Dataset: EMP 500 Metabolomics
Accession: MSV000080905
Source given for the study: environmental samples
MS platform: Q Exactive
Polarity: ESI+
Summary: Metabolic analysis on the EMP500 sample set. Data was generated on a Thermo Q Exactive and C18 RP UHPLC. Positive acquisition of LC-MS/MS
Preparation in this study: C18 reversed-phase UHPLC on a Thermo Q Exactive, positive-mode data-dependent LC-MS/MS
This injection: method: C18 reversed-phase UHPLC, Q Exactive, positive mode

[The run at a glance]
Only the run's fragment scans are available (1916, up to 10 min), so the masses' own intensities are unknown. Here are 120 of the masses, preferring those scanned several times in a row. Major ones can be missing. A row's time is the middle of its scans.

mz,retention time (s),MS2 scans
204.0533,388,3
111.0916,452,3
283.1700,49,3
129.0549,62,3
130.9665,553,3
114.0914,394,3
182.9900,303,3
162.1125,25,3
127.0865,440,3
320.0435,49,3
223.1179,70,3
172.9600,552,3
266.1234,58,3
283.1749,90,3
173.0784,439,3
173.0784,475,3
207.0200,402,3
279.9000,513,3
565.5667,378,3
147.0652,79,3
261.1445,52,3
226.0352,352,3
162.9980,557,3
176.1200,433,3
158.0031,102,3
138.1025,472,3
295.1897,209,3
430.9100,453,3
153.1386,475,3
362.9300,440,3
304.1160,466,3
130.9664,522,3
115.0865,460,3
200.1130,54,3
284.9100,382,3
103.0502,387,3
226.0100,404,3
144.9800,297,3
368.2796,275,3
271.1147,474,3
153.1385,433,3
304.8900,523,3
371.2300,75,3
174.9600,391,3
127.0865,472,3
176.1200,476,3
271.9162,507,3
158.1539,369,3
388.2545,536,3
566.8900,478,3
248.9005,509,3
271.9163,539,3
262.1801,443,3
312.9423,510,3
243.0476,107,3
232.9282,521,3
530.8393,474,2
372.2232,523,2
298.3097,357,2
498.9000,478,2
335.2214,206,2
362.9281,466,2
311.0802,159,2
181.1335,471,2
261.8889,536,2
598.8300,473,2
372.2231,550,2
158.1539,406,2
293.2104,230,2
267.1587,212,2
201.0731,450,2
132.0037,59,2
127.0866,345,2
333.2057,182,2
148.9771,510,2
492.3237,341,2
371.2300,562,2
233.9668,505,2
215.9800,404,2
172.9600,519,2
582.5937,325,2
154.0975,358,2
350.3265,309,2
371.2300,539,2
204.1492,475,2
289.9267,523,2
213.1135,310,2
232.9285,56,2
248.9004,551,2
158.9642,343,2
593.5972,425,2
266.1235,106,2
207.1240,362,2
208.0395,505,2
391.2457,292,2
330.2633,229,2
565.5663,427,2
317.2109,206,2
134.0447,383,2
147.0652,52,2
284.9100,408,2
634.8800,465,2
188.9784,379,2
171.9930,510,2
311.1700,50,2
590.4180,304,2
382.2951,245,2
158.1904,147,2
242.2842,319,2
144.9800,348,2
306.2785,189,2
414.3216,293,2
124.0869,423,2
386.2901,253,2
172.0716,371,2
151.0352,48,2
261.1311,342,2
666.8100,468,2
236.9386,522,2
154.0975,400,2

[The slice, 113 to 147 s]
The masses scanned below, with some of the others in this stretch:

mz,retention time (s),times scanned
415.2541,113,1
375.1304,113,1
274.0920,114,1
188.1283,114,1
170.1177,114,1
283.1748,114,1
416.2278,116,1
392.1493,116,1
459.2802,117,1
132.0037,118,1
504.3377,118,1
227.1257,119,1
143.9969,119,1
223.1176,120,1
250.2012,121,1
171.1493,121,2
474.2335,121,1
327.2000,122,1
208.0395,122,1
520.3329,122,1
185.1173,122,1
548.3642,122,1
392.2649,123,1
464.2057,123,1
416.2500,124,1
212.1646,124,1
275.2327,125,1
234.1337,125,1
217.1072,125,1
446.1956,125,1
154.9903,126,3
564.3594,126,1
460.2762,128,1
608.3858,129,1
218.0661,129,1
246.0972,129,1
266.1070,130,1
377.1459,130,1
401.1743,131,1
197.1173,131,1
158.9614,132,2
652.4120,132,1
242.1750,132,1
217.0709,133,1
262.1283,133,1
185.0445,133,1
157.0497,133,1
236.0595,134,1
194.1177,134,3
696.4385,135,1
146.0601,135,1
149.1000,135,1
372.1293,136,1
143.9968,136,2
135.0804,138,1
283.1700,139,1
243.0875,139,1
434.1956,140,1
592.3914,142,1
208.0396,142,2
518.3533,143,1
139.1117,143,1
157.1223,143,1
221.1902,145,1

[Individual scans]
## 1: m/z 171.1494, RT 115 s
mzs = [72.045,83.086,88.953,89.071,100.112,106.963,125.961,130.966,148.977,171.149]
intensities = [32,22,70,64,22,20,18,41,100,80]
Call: Ion C9H19N2O+, likely [M+H]+ of C9H18N2O; structure open. Some main peaks are unassigned, so the spectrum may be mixed.

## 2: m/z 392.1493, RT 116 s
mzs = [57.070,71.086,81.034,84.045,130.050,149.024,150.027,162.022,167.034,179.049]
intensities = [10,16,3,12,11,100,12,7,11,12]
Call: Tentative composition C23H22NO5+. Estimated probability 0.51.

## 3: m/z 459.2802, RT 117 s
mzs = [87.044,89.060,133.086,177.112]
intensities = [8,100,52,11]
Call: Tentatively decaethylene glycol, OCCOCCOCCOCCOCCOCCOCCOCCOCCOCCO (C20H42O11, [M+H]+). Estimated probability 0.67. Class: Organooxygen compounds.
Candidates for C20H42O11 [M+H]+, with the chance of each:
- decaethylene glycol, OCCOCCOCCOCCOCCOCCOCCOCCOCCOCCO: 0.67
- something else: 0.33

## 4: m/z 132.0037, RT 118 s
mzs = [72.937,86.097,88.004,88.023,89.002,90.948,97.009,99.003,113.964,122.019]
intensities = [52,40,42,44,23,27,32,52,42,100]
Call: Formula: undetermined. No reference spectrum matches.

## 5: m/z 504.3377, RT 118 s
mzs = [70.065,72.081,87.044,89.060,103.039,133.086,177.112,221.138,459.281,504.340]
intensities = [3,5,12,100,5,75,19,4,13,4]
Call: Precursor loses C2H7N to 459.281. Tentatively CCOCCOCCOCCOCCOCCOCCOCCOCCOCCOCCO (C22H46O11, [M+NH4]+). Estimated probability 0.63.
Candidates for C22H46O11 [M+NH4]+, with the chance of each:
- CCOCCOCCOCCOCCOCCOCCOCCOCCOCCOCCO: 0.63
- OCCOCCOCCOCCOCCCCOCCOCCOCCOCCOCCO: 0.03
- something else: 0.34

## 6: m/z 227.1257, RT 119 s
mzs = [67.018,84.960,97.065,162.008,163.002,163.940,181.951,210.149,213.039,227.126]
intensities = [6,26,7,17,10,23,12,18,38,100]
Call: Likely inorganic or metal-containing ion. This scan alone may not settle the call. Estimated probability 0.78.

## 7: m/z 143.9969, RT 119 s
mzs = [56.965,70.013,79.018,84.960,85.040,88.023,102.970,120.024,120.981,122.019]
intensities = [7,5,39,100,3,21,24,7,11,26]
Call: Likely inorganic or metal-containing ion. This scan alone may not settle the call. Estimated probability 0.78.

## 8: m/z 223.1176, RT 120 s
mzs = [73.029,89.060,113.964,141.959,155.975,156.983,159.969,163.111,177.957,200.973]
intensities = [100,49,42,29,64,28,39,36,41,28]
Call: Ion C9H19O6+, likely [M+H]+ of C9H18O6; structure open. Some main peaks are unassigned, so the spectrum may be mixed.

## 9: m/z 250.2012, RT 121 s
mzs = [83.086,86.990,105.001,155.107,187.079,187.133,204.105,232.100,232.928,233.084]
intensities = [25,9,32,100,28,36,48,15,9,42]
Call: Tentative composition C12H28NO4+.

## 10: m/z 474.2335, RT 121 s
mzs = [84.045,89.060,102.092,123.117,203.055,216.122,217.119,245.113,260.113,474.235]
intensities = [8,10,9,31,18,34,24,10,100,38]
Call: Tentative composition C22H36NO10+. Estimated probability 0.70.

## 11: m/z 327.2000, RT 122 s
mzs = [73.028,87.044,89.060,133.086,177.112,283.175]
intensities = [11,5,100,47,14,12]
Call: Likely heptaethylene glycol, OCCOCCOCCOCCOCCOCCOCCO (C14H30O8, [M+H]+). Estimated probability 0.74. Class: Organooxygen compounds.
Candidates for C14H30O8 [M+H]+, with the chance of each:
- heptaethylene glycol, OCCOCCOCCOCCOCCOCCOCCO: 0.74
- something else: 0.26

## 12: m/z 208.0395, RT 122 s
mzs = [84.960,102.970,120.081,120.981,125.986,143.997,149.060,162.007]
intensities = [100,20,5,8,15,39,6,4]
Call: Probably not a sample metabolite as such: calcium adduct ion, CaC7H10N3O2+. Estimated probability 0.80.

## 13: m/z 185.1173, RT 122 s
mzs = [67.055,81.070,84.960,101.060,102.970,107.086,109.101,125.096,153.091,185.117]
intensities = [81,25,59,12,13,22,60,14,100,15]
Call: Precursor loses CH4O to 153.091, C2H4O2 to 125.096. Fragments: 153.091 C9H13O2+, 67.055 C5H7+. Ion C10H17O3+, likely [M+H]+ of C10H16O3; structure open. Estimated probability 0.80.

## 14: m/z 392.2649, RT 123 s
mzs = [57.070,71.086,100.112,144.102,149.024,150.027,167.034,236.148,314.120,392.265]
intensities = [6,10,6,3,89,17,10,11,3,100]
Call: Tentative composition C19H38NO7+. The call may need more than this one scan. Estimated probability 0.69.

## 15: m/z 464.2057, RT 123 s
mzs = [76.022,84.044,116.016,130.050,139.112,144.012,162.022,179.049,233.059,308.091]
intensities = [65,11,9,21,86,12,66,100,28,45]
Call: Ion C19H34N3O8S+, likely [M+H]+ of C19H33N3O8S; structure open. Estimated probability 0.99.
Candidates for C19H33N3O8S [M+H]+, with the chance of each:
- GSHNA, CCCCCC1OC(O)CC1SCC(NC(=O)CCC(N)C(=O)O)C(=O)NCC(=O)O: 0.43
- 4-hydroxynonenal glutathione, CCCCCC(O)C(CC=O)SCC(NC(=O)CCC(N)C(=O)O)C(=O)NCC(=O)O: 0.22
- CCCCCC(O)CC=C(O)NC(CCC(=O)NC(CS)C(=O)NCC(=O)O)C(=O)O: 0.03
- something else: 0.32

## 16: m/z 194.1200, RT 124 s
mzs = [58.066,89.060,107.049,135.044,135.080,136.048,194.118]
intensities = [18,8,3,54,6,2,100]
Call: Ion C11H16NO2+, likely [M+H]+ of C11H15NO2; structure open. Estimated probability 0.84.
Candidates for C11H15NO2 [M+H]+, with the chance of each:
- Butyl 4-aminobenzoate, CCCCOC(=O)c1ccc(N)cc1: 0.20
- pentyl pyridine-4-carboxylate, CCCCCOC(=O)c1ccncc1: 0.04
- something else: 0.76

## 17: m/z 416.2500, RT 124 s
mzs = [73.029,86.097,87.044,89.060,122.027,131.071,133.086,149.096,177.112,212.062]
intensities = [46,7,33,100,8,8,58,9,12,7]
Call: Fragment formulas: 133.086 C6H13O3+, 89.060 C4H9O2+, 87.044 C4H7O2+, 73.029 C3H5O2+. Ion C17H38NO10+, likely [M+NH4]+ of C17H34O10; structure open. Estimated probability 0.88. Class: Carboxylic acids and derivatives.
Candidates for C17H34O10 [M+NH4]+, with the chance of each:
- O=COCCOCCOCCOCCOCCOCCOCCOCCO (in silico): 0.21
- something else: 0.79

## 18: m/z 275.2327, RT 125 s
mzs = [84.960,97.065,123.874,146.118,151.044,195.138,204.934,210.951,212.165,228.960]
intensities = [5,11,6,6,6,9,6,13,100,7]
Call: Assigned ions: 212.165 C12H22NO2+, 97.065 C6H9O+. Tentative composition C14H31N2O3+. Estimated probability 0.51.

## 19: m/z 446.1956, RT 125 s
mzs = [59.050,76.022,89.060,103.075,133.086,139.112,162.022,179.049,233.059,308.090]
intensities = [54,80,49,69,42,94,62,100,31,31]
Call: Ion C19H32N3O7S+, likely [M+H]+ of C19H31N3O7S; structure open. Estimated probability 0.78. Class: Carboxylic acids and derivatives.
Candidates, with the chance of each:
- GSHNA, CCCCCC1OC(O)CC1SCC(NC(=O)CCC(N)C(=O)O)C(=O)NCC(=O)O as [M+H-H2O]+: 0.06
- CCCCC=CC(CC=O)SCC(NC(=O)CCC(N)C(=O)O)C(=O)NCC(=O)O as [M+H]+: 0.04
- 4-hydroxynonenal glutathione, CCCCCC(O)C(CC=O)SCC(NC(=O)CCC(N)C(=O)O)C(=O)NCC(=O)O as [M+H-H2O]+: 0.03
- something else: 0.87

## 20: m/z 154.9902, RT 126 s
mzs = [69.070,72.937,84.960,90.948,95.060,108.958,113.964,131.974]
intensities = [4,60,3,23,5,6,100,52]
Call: Likely inorganic or metal-containing ion. Estimated probability 0.80.

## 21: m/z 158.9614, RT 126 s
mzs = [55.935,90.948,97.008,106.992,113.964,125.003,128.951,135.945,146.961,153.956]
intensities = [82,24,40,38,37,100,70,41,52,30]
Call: Likely salt cluster ion. Estimated probability 0.80.

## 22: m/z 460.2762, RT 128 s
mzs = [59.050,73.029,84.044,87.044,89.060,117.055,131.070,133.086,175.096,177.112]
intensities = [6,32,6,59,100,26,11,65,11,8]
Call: Ion C19H42NO11+, likely [M+NH4]+ of C19H38O11; structure open. Estimated probability 0.79.
Candidates for C19H38O11 [M+NH4]+, with the chance of each:
- O=C(O)CCOCCOCCOCCOCCOCCOCCOCCOCCO: 0.48
- COC(=O)COCCOCCOCCOCCOCCOCCOCCOCCO: 0.13
- something else: 0.39

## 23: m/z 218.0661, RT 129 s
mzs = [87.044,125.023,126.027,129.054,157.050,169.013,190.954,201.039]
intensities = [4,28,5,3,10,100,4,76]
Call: Ion C8H12NO6+, likely [M+NH4]+ of C8H8O6; structure open. Estimated probability 0.95.

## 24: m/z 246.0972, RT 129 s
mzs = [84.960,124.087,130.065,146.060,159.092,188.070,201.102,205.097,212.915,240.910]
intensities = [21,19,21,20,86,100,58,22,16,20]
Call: Tentative composition C11H12N5O2+. This scan alone may not settle the call.

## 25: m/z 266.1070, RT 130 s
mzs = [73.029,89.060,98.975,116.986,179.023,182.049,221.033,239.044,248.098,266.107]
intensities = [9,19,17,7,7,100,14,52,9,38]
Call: Assigned ions: 248.098 C11H14N5S+, 182.049 C6H8N5S+. Tentatively CSc1nc(NCC=C(C)CO)c2[nH]cnc2n1 (C11H15N5OS, [M+H]+).

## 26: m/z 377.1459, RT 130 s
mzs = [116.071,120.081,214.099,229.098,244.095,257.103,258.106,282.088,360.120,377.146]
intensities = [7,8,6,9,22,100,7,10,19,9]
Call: Precursor loses NH3 to 360.120. Likely Riboflavin, Cc1cc2nc3c(=O)[nH]c(=O)nc-3n(CC(O)C(O)C(O)CO)c2cc1C (C17H20N4O6, [M+H]+). Estimated probability 0.80. Class: Pteridines and derivatives.
Candidates for C17H20N4O6 [M+H]+, with the chance of each:
- Riboflavin, Cc1cc2nc3c(=O)[nH]c(=O)nc-3n(CC(O)C(O)C(O)CO)c2cc1C: 0.80
- something else: 0.20

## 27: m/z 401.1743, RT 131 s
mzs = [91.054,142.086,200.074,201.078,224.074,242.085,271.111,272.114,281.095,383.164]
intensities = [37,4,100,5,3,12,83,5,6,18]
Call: Assigned product ions: 271.111 C12H19N2O3S+, 200.074 C9H14NO2S+, 91.054 C7H7+. Ion C18H29N2O6S+, likely [M+H]+ of C18H28N2O6S; structure open. Estimated probability 0.95.
Candidates for C18H28N2O6S [M+H]+, with the chance of each:
- CC(C)(CO)C(O)C(=O)NCCC(=O)NCCS(=O)(=O)Cc1ccccc1 (in silico): 0.20
- something else: 0.80

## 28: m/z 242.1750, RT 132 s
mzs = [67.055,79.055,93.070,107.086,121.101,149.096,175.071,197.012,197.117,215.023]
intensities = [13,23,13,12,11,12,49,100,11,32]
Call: Precursor loses C2H7N to 197.117. Tentative composition C13H24NO3+. This scan alone may not settle the call. Some main peaks are unassigned, so the spectrum may be mixed.

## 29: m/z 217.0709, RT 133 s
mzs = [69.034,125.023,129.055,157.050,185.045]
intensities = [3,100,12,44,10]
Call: Ion C9H13O6+, likely [M+H]+ of C9H12O6; structure open. Estimated probability 0.95.

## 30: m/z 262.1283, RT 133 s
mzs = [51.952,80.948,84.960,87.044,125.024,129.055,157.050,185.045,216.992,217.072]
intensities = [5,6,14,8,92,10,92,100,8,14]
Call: Precursor loses C2H7N to 217.072. Tentative composition C11H20NO6+. Estimated probability 0.53.

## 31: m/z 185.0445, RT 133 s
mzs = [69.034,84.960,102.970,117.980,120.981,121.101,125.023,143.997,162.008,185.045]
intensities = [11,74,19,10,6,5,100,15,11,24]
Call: Precursor loses C2H4O2 to 125.023. Peaks explained: 125.023 C6H5O3+, 69.034 C4H5O+. Ion C8H9O5+, likely [M+H]+ of C8H8O5; structure open.

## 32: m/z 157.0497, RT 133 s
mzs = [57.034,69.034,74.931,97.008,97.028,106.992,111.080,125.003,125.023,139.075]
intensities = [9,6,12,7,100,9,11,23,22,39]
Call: Precursor loses CH4O to 125.023, C2H4O2 to 97.028. Ion C7H9O4+, likely [M+H]+ of C7H8O4; structure open. Estimated probability 0.79.
Candidates for C7H8O4 [M+H]+, with the chance of each:
- methyl 2-(4-oxofuran-2-yl)acetate, COC(=O)CC1=CC(=O)CO1: 0.08
- methyl 2-(5-oxo-2H-furan-4-yl)acetate, COC(=O)CC1=CCOC1=O: 0.08
- methyl 2-(5-oxo-2H-furan-3-yl)acetate, COC(=O)CC1=CC(=O)OC1: 0.08
- something else: 0.76

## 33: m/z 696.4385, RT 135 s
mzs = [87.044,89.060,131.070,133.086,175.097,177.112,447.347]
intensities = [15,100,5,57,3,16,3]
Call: Fragments: 177.112 C8H17O4+, 133.086 C6H13O3+, 89.060 C4H9O2+. Likely HO-PEG15-OH, OCCOCCOCCOCCOCCOCCOCCOCCOCCOCCOCCOCCOCCOCCOCCO (C30H62O16, [M+NH4]+). Estimated probability 0.89. Class: Organooxygen compounds.
Candidates for C30H62O16 [M+NH4]+, with the chance of each:
- HO-PEG15-OH, OCCOCCOCCOCCOCCOCCOCCOCCOCCOCCOCCOCCOCCOCCOCCO: 0.89
- something else: 0.11

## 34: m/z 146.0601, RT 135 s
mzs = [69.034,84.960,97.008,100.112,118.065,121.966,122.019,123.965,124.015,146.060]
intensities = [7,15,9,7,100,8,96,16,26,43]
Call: Precursor loses CO to 118.065. Composition C9H8NO+; not identified further. This scan alone may not settle the call. Some main peaks are unassigned, so the spectrum may be mixed.

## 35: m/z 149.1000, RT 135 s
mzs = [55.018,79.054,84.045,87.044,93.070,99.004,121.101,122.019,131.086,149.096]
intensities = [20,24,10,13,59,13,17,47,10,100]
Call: Formula: undetermined. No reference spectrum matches.

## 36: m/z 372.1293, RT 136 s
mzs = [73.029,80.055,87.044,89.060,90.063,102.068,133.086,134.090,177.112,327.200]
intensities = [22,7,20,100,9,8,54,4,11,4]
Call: Assigned ions: 177.112 C8H17O4+, 133.086 C6H13O3+, 89.060 C4H9O2+, 87.044 C4H7O2+, 73.029 C3H5O2+. Tentative composition C16H22NO9+. Estimated probability 0.61.

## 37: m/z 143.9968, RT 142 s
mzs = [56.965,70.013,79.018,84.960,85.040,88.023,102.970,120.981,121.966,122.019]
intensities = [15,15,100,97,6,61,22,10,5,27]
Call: Small ions: 79.018 C5H3O+. Formula: undetermined. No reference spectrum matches.

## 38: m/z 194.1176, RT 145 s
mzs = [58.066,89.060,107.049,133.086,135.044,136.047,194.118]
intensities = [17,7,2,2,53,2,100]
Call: Precursor loses C3H9N to 135.044. Assigned product ions: 135.044 C8H7O2+, 107.049 C7H7O+, 58.066 C3H8N+. Ion C11H16NO2+, likely [M]+ of C11H16NO2; structure open. Estimated probability 0.87.
Candidates for C11H16NO2 [M]+, with the chance of each:
- (4-carboxyphenyl)methyl-trimethylazanium, C[N+](C)(C)Cc1ccc(C(=O)O)cc1: 0.57
- (3-carboxyphenyl)methyl-trimethylazanium, C[N+](C)(C)Cc1cccc(C(=O)O)c1: 0.06
- something else: 0.37

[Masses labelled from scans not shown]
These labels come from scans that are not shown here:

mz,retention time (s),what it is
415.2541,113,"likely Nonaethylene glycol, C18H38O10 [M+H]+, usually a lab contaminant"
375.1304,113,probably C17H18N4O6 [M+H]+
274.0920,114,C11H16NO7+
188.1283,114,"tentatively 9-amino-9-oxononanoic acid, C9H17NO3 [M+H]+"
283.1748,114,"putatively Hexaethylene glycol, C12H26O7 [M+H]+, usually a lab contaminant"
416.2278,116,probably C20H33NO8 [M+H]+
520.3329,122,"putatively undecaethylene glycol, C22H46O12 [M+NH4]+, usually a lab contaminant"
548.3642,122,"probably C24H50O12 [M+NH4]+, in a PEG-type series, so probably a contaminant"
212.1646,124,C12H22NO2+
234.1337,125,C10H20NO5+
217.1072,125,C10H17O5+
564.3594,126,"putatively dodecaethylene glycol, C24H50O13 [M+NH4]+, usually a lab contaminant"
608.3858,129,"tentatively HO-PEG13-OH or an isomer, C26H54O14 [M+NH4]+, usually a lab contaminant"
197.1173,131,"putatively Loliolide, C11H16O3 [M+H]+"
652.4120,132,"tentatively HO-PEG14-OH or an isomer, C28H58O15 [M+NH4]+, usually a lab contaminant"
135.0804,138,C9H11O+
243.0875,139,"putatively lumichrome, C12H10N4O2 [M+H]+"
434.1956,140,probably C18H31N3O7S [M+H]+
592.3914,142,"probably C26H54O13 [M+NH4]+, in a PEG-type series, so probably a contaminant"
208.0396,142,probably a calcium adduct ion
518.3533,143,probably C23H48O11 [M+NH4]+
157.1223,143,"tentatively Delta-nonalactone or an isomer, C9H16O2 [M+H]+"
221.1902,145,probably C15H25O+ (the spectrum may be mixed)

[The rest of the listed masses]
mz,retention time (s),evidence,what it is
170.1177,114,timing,probably [M+H-H2O]+ of the molecule that gives 188.1283 (tentatively 9-amino-9-oxononanoic acid)
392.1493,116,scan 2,tentatively C23H22NO5+
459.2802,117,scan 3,"tentatively decaethylene glycol, C20H42O11 [M+H]+, usually a lab contaminant"
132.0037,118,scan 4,unlabelled
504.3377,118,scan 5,"tentatively CCOCCOCCOCCOCCOCCOCCOCCOCCOCCOCCO, C22H46O11 [M+NH4]+, usually a lab contaminant"
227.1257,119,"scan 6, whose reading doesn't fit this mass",unlabelled
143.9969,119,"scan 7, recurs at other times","probably an inorganic or metal-containing ion (perhaps background, or a peak's tail)"
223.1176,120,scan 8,probably C9H18O6 [M+H]+ (the spectrum may be mixed)
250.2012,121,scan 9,tentatively C12H28NO4+
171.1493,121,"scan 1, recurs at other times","probably C9H18N2O [M+H]+ (the spectrum may be mixed) (perhaps background, or a peak's tail)"
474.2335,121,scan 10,tentatively C22H36NO10+
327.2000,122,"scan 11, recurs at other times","likely heptaethylene glycol, C14H30O8 [M+H]+, usually a lab contaminant (perhaps background, or a peak's tail)"
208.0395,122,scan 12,probably a calcium adduct ion
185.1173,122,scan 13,probably C10H16O3 [M+H]+
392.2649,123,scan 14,tentatively C19H38NO7+
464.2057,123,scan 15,probably C19H33N3O8S [M+H]+
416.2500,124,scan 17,probably C17H34O10 [M+NH4]+
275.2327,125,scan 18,tentatively C14H31N2O3+
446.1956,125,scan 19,probably C19H31N3O7S [M+H]+
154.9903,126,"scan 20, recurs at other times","probably an inorganic or metal-containing ion (perhaps background, or a peak's tail)"
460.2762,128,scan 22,probably C19H38O11 [M+NH4]+
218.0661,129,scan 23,probably C8H8O6 [M+NH4]+
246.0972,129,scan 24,tentatively C11H12N5O2+
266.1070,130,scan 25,"tentatively CSc1nc(NCC=C(C)CO)c2[nH]cnc2n1, C11H15N5OS [M+H]+"
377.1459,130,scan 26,"likely Riboflavin, C17H20N4O6 [M+H]+"
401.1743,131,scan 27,probably C18H28N2O6S [M+H]+
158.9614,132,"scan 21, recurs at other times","probably a salt cluster ion (perhaps background, or a peak's tail)"
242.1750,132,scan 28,tentatively C13H24NO3+ (the spectrum may be mixed)
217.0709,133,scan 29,probably C9H12O6 [M+H]+
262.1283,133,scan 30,tentatively C11H20NO6+
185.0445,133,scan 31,probably C8H8O5 [M+H]+
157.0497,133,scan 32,probably C7H8O4 [M+H]+
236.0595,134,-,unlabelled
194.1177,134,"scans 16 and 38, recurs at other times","probably C11H15NO2 [M+H]+ (perhaps background, or a peak's tail)"
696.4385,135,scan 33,"likely HO-PEG15-OH, C30H62O16 [M+NH4]+, usually a lab contaminant"
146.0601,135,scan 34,probably C9H8NO+ (the spectrum may be mixed)
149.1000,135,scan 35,unlabelled
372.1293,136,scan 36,tentatively C16H22NO9+
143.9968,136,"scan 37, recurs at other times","unlabelled (perhaps background, or a peak's tail)"
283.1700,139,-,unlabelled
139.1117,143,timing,probably [M+H-H2O]+ of the molecule that gives 157.1223 (tentatively Delta-nonalactone or an isomer)

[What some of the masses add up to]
- At 114 s, 2 masses probably come from one molecule, tentatively 9-amino-9-oxononanoic acid (C9H17NO3): 188.1283 [M+H]+ and 170.1177 [M+H-H2O]+.
- At 143 s, 2 masses probably come from one molecule, tentatively Delta-nonalactone or an isomer (C9H16O2): 157.1223 [M+H]+ and 139.1117 [M+H-H2O]+.